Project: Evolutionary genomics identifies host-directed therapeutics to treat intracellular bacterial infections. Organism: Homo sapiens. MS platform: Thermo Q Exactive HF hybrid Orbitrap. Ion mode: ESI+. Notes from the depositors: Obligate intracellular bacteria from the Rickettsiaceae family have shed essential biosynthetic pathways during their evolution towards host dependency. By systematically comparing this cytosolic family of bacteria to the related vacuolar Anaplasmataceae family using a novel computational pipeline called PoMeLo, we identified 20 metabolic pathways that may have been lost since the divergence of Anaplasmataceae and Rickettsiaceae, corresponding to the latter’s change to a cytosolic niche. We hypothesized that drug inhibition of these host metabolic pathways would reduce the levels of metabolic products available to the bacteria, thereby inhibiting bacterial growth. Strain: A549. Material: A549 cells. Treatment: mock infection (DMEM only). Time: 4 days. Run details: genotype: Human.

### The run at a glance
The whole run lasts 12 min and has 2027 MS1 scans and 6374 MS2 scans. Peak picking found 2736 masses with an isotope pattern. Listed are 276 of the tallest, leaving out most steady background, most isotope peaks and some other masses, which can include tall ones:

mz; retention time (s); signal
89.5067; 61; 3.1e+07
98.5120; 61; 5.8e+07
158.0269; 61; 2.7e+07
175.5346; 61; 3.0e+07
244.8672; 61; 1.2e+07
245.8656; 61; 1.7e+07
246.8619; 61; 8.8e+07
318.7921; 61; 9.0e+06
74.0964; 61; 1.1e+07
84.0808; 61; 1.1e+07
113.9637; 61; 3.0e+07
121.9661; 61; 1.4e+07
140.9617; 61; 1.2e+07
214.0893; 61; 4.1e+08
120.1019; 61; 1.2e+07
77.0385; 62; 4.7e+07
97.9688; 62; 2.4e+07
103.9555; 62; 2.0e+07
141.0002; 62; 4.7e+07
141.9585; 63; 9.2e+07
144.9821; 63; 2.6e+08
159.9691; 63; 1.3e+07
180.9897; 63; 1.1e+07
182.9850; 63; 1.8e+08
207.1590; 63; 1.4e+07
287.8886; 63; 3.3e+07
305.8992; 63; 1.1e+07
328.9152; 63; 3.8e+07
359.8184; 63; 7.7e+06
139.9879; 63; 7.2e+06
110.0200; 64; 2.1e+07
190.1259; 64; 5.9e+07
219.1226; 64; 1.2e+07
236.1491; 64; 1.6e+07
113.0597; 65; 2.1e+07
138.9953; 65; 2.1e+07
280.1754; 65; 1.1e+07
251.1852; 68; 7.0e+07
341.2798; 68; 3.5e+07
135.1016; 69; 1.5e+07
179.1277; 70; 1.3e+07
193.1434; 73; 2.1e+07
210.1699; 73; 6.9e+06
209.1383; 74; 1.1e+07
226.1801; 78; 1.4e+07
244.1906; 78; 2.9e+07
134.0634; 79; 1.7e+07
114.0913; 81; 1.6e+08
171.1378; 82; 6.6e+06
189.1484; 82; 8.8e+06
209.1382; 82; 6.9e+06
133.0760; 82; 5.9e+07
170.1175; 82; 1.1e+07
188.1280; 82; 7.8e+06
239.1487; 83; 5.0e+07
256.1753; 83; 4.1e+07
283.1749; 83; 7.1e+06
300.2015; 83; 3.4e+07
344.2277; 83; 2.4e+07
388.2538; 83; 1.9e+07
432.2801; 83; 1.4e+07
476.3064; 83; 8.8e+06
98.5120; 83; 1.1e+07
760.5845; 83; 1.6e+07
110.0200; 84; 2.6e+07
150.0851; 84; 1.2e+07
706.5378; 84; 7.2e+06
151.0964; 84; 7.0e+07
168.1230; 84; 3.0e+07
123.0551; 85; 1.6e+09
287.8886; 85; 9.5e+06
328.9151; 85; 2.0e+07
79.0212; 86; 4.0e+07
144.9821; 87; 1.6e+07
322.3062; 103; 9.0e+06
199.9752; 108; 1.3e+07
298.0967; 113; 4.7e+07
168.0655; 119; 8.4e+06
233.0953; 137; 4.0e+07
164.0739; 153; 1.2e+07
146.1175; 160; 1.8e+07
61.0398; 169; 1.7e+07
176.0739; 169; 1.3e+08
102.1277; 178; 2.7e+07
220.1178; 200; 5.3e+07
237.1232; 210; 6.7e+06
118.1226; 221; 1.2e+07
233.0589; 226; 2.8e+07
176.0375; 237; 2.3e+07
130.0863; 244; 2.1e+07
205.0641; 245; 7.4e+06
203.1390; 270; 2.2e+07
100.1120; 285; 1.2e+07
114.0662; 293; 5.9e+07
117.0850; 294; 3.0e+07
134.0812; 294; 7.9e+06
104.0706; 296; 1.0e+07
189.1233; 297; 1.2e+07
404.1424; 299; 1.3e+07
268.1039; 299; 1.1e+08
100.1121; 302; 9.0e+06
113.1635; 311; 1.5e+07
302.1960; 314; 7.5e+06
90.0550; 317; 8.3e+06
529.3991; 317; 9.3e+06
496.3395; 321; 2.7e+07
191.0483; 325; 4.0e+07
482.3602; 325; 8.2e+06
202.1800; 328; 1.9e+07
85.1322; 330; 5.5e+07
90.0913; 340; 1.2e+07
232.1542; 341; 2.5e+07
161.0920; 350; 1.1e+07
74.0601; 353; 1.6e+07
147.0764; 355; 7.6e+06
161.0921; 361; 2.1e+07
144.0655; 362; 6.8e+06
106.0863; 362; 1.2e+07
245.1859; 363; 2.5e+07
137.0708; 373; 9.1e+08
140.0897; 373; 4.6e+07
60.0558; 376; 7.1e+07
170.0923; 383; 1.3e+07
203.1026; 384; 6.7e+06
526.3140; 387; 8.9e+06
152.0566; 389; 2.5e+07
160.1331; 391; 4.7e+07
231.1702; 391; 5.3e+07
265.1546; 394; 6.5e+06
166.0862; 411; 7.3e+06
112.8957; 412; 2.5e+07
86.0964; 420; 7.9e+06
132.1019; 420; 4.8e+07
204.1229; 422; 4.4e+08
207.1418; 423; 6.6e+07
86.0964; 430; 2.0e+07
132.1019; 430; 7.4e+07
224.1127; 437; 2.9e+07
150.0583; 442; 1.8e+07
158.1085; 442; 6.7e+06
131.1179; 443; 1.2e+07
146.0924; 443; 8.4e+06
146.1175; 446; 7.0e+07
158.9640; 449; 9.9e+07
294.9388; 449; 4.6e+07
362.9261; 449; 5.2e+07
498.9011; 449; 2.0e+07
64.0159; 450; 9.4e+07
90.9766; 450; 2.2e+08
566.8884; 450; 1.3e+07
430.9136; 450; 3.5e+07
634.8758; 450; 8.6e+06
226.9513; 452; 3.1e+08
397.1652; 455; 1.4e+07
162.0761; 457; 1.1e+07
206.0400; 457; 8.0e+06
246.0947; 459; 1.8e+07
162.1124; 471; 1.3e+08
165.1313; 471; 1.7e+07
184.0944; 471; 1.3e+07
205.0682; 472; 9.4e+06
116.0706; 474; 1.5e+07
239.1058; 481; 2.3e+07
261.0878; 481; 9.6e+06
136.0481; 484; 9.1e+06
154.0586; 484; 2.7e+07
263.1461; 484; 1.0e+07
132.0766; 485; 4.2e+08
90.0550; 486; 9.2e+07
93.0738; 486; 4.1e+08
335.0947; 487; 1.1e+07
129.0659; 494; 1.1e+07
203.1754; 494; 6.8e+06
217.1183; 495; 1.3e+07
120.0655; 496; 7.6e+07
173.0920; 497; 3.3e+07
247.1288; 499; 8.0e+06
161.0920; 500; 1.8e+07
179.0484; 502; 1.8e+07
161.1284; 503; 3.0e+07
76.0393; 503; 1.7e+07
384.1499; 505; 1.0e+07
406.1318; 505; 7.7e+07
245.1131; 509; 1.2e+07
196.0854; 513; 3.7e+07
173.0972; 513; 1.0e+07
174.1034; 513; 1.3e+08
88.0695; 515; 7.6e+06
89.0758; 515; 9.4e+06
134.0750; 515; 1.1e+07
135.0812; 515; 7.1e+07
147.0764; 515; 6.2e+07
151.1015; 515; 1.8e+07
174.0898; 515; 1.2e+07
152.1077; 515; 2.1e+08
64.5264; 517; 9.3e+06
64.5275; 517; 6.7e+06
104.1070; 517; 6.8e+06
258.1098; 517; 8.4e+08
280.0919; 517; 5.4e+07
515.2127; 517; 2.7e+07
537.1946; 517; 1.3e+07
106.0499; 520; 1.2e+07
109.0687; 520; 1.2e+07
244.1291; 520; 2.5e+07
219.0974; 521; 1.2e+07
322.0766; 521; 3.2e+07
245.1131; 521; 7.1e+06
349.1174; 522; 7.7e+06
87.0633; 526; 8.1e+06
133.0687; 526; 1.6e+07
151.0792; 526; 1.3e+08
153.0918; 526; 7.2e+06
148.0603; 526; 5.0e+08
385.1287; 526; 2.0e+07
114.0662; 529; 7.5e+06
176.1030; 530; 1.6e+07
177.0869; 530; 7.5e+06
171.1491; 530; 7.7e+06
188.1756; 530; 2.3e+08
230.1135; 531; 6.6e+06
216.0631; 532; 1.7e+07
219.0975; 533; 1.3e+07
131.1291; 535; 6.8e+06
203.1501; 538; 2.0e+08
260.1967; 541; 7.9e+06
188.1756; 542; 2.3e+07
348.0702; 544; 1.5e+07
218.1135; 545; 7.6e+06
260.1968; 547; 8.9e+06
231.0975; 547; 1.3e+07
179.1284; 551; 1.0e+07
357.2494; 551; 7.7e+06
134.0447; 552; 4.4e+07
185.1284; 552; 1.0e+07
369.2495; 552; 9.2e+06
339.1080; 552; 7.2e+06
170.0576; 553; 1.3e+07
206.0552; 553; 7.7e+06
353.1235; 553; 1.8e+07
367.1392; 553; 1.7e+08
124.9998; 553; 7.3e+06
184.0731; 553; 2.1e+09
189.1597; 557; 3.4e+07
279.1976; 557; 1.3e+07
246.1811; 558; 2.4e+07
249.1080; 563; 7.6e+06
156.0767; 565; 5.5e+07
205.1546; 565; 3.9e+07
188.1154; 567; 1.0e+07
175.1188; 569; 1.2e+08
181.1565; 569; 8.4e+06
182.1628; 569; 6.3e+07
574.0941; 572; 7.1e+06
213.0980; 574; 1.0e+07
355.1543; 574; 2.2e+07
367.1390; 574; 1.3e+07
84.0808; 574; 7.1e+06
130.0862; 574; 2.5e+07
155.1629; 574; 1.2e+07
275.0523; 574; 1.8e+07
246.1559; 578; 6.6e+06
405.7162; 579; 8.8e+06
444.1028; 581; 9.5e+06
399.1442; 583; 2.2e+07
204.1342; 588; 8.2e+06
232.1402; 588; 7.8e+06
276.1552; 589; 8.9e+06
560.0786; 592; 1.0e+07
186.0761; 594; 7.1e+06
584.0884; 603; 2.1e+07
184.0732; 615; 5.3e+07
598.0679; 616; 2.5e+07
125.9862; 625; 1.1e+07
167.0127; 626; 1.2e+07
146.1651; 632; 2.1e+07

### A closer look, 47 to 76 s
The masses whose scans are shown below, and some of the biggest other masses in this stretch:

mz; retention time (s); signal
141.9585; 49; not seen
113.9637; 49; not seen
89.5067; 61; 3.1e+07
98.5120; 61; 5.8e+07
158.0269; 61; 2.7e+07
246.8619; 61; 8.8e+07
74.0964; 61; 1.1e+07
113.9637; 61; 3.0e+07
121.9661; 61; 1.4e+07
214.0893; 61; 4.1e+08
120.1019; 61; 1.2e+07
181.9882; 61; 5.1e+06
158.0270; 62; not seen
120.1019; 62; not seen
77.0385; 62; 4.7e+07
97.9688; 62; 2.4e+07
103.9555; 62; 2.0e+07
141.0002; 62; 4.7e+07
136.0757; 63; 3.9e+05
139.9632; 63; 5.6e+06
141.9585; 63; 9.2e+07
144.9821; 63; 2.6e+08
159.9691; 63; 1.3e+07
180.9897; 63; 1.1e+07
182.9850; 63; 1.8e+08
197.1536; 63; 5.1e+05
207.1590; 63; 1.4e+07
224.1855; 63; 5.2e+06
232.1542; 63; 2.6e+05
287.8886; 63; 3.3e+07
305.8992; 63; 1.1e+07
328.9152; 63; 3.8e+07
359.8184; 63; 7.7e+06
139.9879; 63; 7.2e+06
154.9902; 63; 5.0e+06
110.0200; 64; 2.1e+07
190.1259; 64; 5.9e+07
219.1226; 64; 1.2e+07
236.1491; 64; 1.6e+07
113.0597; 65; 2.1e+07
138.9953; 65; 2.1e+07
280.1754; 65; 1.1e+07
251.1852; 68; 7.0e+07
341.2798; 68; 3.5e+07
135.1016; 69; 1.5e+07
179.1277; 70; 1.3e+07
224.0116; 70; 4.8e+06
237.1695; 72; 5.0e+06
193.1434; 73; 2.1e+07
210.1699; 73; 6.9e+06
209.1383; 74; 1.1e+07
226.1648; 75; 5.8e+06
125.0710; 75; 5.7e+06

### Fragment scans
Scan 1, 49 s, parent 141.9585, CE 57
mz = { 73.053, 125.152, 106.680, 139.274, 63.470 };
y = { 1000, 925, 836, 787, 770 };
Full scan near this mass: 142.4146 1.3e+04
Reads as inorganic or metal-containing ion. This scan alone may not settle the call.

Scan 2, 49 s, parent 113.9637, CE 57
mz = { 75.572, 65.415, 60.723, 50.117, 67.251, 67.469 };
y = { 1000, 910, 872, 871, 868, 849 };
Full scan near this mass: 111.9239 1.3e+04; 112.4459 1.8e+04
Reads as inorganic or metal-containing ion. This scan alone may not settle the call.

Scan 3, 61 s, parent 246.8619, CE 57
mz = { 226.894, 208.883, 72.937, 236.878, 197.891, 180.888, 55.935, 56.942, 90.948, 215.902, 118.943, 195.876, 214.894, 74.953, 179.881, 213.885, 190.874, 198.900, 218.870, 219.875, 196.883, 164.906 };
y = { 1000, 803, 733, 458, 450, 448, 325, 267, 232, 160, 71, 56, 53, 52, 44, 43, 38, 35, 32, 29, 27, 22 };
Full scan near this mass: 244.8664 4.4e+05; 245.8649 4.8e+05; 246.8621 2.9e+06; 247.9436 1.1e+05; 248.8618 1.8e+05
Reads as inorganic or metal-containing ion.

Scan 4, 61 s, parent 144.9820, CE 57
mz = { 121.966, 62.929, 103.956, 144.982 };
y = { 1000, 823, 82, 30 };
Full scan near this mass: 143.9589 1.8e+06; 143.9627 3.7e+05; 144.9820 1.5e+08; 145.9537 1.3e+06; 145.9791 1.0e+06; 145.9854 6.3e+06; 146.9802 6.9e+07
Reads as inorganic or metal-containing ion.

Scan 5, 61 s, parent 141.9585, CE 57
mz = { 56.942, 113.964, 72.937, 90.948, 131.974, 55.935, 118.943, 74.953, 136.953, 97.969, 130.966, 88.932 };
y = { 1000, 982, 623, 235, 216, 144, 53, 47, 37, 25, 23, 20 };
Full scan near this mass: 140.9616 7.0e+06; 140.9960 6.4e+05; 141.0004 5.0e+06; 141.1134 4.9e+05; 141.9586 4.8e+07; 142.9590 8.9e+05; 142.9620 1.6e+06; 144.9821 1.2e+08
Reads as inorganic or metal-containing ion.

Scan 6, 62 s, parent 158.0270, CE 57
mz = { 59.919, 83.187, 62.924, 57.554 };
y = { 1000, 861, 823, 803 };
The ion is C6H8NO2S+. This scan alone may not settle the call. Some main peaks are unassigned, so the spectrum may be mixed.

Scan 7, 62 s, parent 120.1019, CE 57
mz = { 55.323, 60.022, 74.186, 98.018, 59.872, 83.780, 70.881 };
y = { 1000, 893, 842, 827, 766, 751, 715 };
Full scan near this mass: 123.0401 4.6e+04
Ion formula probably C5H14NO2+. Some main peaks are unassigned, so the spectrum may be mixed.

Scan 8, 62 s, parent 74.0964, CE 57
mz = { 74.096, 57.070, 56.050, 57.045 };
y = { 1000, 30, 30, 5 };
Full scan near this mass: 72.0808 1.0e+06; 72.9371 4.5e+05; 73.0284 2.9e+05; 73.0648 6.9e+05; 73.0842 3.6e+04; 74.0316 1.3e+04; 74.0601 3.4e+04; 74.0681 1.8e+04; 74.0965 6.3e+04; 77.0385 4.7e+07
The ion is C4H12N+. The spectrum may be mixed.

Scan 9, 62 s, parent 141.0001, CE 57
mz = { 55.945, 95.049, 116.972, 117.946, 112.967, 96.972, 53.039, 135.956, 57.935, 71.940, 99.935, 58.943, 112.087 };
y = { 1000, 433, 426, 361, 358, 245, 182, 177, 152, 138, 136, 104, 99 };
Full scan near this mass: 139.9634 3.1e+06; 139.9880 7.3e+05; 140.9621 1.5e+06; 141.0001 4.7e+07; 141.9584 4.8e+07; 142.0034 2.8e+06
Reads as inorganic or metal-containing ion.

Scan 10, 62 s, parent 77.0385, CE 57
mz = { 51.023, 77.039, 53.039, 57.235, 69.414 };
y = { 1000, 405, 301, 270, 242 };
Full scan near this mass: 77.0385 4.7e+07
The ion is C6H5+.
Peaks:
  77.039 C6H5+ precursor
  51.023 C4H3+ loss of C2H2

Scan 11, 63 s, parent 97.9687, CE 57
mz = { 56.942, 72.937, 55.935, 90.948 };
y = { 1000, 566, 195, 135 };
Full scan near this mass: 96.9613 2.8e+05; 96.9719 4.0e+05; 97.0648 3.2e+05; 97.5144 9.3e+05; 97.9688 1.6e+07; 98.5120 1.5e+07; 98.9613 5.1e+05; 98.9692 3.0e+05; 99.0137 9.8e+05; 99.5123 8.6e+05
Reads as inorganic or metal-containing ion.

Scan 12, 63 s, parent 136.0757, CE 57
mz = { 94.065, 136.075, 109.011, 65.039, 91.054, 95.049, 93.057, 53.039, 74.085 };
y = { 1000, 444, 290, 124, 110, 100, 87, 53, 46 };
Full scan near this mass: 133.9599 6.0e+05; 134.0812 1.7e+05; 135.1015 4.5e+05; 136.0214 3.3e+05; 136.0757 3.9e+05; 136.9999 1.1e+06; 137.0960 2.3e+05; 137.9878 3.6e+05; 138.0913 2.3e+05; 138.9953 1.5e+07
The ion is C8H10NO+.
Peaks:
  136.075 C8H10NO+ precursor
  95.049 C6H7O+ loss of C2H3N
  94.065 C6H8N+ loss of C2H2O
  91.054 C7H7+ loss of CH3NO
  65.039 C5H5+ loss of C3H5NO
  53.039 C4H5+ loss of C4H5NO

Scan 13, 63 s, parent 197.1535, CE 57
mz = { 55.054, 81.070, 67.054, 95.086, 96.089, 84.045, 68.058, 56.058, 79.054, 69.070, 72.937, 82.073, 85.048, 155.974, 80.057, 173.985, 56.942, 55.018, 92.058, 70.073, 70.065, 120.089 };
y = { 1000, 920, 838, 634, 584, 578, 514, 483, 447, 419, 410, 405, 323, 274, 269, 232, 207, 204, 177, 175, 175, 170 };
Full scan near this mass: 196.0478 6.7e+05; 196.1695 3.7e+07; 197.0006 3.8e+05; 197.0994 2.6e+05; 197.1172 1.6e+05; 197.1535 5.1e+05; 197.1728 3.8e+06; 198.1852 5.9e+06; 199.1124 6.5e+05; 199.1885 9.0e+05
By mass alone: 95.086 C7H11+, 81.070 C6H9+, 79.054 C6H7+, 69.070 C5H9+, 67.054 C5H7+, 55.054 C4H7+, 55.018 C3H3O+. No confident formula. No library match. The spectrum may be mixed.

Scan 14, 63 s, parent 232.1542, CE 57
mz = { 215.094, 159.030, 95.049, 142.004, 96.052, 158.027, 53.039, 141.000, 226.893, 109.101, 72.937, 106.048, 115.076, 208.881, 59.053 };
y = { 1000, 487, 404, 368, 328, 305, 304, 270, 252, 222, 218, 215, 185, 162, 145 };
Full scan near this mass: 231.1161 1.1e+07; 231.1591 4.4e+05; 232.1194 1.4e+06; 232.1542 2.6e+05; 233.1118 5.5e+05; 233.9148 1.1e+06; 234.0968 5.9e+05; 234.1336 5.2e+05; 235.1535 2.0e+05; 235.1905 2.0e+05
Ion formula probably C11H22NO4+. This scan alone may not settle the call. Some main peaks are unassigned, so the spectrum may be mixed. The spectrum may be mixed.

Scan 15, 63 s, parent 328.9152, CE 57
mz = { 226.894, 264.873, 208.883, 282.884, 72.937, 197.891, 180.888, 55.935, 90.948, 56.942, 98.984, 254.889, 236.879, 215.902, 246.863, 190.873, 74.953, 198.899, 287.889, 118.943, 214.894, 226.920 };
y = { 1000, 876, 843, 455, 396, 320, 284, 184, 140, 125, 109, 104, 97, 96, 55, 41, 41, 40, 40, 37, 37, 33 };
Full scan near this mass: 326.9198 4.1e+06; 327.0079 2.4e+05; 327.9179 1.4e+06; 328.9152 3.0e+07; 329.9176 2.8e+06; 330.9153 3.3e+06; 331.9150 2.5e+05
Reads as inorganic or metal-containing ion.

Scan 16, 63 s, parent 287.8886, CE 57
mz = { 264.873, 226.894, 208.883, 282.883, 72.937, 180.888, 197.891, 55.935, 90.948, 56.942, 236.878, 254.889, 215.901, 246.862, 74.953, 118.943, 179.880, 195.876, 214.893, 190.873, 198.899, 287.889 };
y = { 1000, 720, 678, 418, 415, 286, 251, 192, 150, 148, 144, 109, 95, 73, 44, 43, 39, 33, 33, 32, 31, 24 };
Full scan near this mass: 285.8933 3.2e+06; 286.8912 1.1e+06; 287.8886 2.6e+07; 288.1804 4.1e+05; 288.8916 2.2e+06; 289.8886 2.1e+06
Reads as inorganic or metal-containing ion.

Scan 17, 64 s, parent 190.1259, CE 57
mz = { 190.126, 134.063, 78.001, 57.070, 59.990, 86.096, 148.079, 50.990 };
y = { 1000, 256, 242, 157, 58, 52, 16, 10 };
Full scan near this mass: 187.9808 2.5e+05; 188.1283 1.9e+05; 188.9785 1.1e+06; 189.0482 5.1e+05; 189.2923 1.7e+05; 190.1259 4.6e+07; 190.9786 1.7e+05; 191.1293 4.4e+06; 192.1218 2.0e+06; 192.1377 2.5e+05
Likely formula C9H19NOS ([M+H]+, ion C9H20NOS+).
Peaks:
  190.126 C9H20NOS+ precursor
  148.079 C6H14NOS+ loss of C3H6
  134.063 C5H12NOS+ loss of C4H8
  86.096 C5H12N+ loss of C4H8OS
  78.001 CH4NOS+ loss of C8H16
  59.990 CH2NS+ loss of C8H18O
  57.070 C4H9+ loss of C5H11NOS

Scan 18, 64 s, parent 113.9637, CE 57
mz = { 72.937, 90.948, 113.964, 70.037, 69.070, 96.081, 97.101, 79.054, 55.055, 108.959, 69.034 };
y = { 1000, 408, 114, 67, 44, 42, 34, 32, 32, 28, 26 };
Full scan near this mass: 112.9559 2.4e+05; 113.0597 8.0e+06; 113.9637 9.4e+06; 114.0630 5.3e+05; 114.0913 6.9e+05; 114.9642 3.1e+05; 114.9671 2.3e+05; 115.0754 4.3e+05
Reads as iron adduct ion (FeC2H4NO+).

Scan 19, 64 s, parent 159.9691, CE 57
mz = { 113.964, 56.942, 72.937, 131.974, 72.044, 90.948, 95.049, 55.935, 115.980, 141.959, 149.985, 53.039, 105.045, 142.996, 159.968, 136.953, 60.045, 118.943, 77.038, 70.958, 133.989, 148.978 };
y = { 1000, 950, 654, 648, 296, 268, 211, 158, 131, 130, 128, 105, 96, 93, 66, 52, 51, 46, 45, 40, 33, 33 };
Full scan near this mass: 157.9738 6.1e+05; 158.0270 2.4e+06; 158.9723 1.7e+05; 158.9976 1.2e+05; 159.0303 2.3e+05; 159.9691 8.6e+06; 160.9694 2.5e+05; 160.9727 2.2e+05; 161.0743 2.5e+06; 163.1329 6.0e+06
Reads as inorganic or metal-containing ion.

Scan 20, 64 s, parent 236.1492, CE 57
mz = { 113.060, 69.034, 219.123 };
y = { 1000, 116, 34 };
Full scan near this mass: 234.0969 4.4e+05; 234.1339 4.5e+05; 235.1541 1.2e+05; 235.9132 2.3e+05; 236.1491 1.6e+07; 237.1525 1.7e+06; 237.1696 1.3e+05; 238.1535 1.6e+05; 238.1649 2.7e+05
The ion is C10H22NO5+.
Peaks:
  113.060 C6H9O2+
  69.034 C4H5O+

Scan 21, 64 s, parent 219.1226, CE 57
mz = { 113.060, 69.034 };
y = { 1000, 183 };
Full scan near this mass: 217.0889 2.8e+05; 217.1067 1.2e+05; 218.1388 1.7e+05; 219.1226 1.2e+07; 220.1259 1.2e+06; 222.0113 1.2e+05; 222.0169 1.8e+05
Likely formula C10H18O5 ([M+H]+, ion C10H19O5+).
Peaks:
  113.060 C6H9O2+ loss of C4H10O3
  69.034 C4H5O+ loss of C6H14O4

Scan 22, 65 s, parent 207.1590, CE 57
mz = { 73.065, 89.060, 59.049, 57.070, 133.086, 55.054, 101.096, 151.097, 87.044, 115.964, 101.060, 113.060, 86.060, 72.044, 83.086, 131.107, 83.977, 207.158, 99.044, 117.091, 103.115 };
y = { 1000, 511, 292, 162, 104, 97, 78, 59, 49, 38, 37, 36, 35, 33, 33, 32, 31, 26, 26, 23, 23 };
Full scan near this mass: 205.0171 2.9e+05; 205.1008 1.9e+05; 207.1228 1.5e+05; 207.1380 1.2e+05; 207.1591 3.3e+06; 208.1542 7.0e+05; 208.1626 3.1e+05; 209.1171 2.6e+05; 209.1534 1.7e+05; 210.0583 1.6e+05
Likely formula C10H22O4 ([M+H]+, ion C10H23O4+). Likely class: Organooxygen compounds.
Peaks:
  207.158 C10H23O4+ precursor
  151.097 C6H15O4+ loss of C4H8
  133.086 C6H13O3+ loss of C4H10O
  101.096 C6H13O+ loss of C4H10O3
  89.060 C4H9O2+ loss of C6H14O2
  87.044 C4H7O2+
  73.065 C4H9O+ loss of C6H14O3
  59.049 C3H7O+ loss of C7H16O3
  57.070 C4H9+ loss of C6H14O4
  55.054 C4H7+
Possible structures for C10H22O4 [M+H]+ (probability):
  23% COCC(C)OCC(C)OCC(C)O
  5% 3-[3-(3-methoxypropoxy)propoxy]propan-1-ol, COCCCOCCCOCCCO
  3% 1-[1-(2-methoxypropoxy)propan-2-yloxy]propan-2-ol, COC(C)COCC(C)OCC(C)O
  69% something else

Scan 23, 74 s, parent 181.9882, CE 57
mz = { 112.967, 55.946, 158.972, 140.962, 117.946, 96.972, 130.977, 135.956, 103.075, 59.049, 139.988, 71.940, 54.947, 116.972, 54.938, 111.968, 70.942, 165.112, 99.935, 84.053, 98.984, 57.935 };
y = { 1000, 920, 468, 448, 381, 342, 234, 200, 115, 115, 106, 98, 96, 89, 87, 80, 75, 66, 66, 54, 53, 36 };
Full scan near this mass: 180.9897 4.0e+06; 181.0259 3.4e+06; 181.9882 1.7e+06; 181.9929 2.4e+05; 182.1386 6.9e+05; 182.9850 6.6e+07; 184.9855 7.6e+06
Reads as inorganic or metal-containing ion.

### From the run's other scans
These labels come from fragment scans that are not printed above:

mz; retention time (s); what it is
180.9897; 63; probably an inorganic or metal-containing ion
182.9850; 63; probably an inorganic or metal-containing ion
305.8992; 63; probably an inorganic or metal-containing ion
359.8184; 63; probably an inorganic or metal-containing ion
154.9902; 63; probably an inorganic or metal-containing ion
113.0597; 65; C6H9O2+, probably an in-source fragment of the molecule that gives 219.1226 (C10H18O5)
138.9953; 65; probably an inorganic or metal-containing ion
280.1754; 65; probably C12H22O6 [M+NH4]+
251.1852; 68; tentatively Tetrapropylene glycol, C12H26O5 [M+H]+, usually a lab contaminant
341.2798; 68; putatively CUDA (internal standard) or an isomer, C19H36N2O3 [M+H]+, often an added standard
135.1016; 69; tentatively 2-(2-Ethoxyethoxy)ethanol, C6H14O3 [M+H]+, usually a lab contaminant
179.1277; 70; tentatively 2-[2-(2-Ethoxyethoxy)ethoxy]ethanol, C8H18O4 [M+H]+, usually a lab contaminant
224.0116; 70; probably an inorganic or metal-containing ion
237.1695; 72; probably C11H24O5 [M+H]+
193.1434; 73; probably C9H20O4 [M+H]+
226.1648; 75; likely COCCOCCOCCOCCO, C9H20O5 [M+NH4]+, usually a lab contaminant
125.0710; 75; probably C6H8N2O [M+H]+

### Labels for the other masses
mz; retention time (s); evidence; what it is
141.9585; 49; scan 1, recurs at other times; probably an inorganic or metal-containing ion (not in the survey scan, so doubtful) (perhaps background, or a peak's tail)
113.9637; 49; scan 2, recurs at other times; probably an inorganic or metal-containing ion (not in the survey scan, so doubtful) (perhaps background, or a peak's tail)
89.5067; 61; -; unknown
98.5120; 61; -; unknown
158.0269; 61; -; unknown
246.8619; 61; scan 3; probably an inorganic or metal-containing ion
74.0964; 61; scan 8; probably C4H12N+ (the spectrum may be mixed)
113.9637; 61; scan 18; probably an iron adduct ion
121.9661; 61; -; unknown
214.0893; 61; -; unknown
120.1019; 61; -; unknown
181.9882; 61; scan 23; probably an inorganic or metal-containing ion
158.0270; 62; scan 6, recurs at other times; probably C6H8NO2S+ (the spectrum may be mixed) (not in the survey scan, so doubtful) (perhaps background, or a peak's tail)
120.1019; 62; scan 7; tentatively C5H14NO2+ (the spectrum may be mixed) (not in the survey scan, so doubtful)
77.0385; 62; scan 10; C6H5+
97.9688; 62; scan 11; probably an inorganic or metal-containing ion
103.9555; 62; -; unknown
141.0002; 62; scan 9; probably an inorganic or metal-containing ion
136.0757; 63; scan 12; C8H10NO+
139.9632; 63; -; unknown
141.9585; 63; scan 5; probably an inorganic or metal-containing ion
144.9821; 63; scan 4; probably an inorganic or metal-containing ion
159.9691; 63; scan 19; probably an inorganic or metal-containing ion
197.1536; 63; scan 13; unknown
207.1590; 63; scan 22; probably C10H22O4 [M+H]+
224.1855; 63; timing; probably [M+NH4]+ of the molecule that gives 207.1590 (C10H22O4)
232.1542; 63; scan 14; tentatively C11H22NO4+ (the spectrum may be mixed)
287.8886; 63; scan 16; probably an inorganic or metal-containing ion
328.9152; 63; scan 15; probably an inorganic or metal-containing ion
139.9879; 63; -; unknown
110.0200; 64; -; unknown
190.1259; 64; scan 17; probably C9H19NOS [M+H]+
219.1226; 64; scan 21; probably C10H18O5 [M+H]+
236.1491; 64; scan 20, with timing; probably [M+NH4]+ of the molecule that gives 219.1226 (C10H18O5)
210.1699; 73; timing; probably [M+NH4]+ of the molecule that gives 193.1434 (C9H20O4)
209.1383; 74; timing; probably [M+H]+ of the molecule that gives 226.1648 (likely COCCOCCOCCOCCO), usually a lab contaminant

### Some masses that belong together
- At 63 s, 2 masses probably come from one molecule, C10H22O4: 207.1590 [M+H]+ and 224.1855 [M+NH4]+.
- At 64 s, 3 masses probably come from one molecule, C10H18O5: 219.1226 [M+H]+, 236.1491 [M+NH4]+ and 113.0597 fragment.
- At 73 s, 2 masses probably come from one molecule, C9H20O4: 193.1434 [M+H]+ and 210.1699 [M+NH4]+.
- At 75 s, 2 masses probably come from one molecule, likely COCCOCCOCCOCCO (C9H20O5), usually a lab contaminant: 226.1648 [M+NH4]+ and 209.1383 [M+H]+.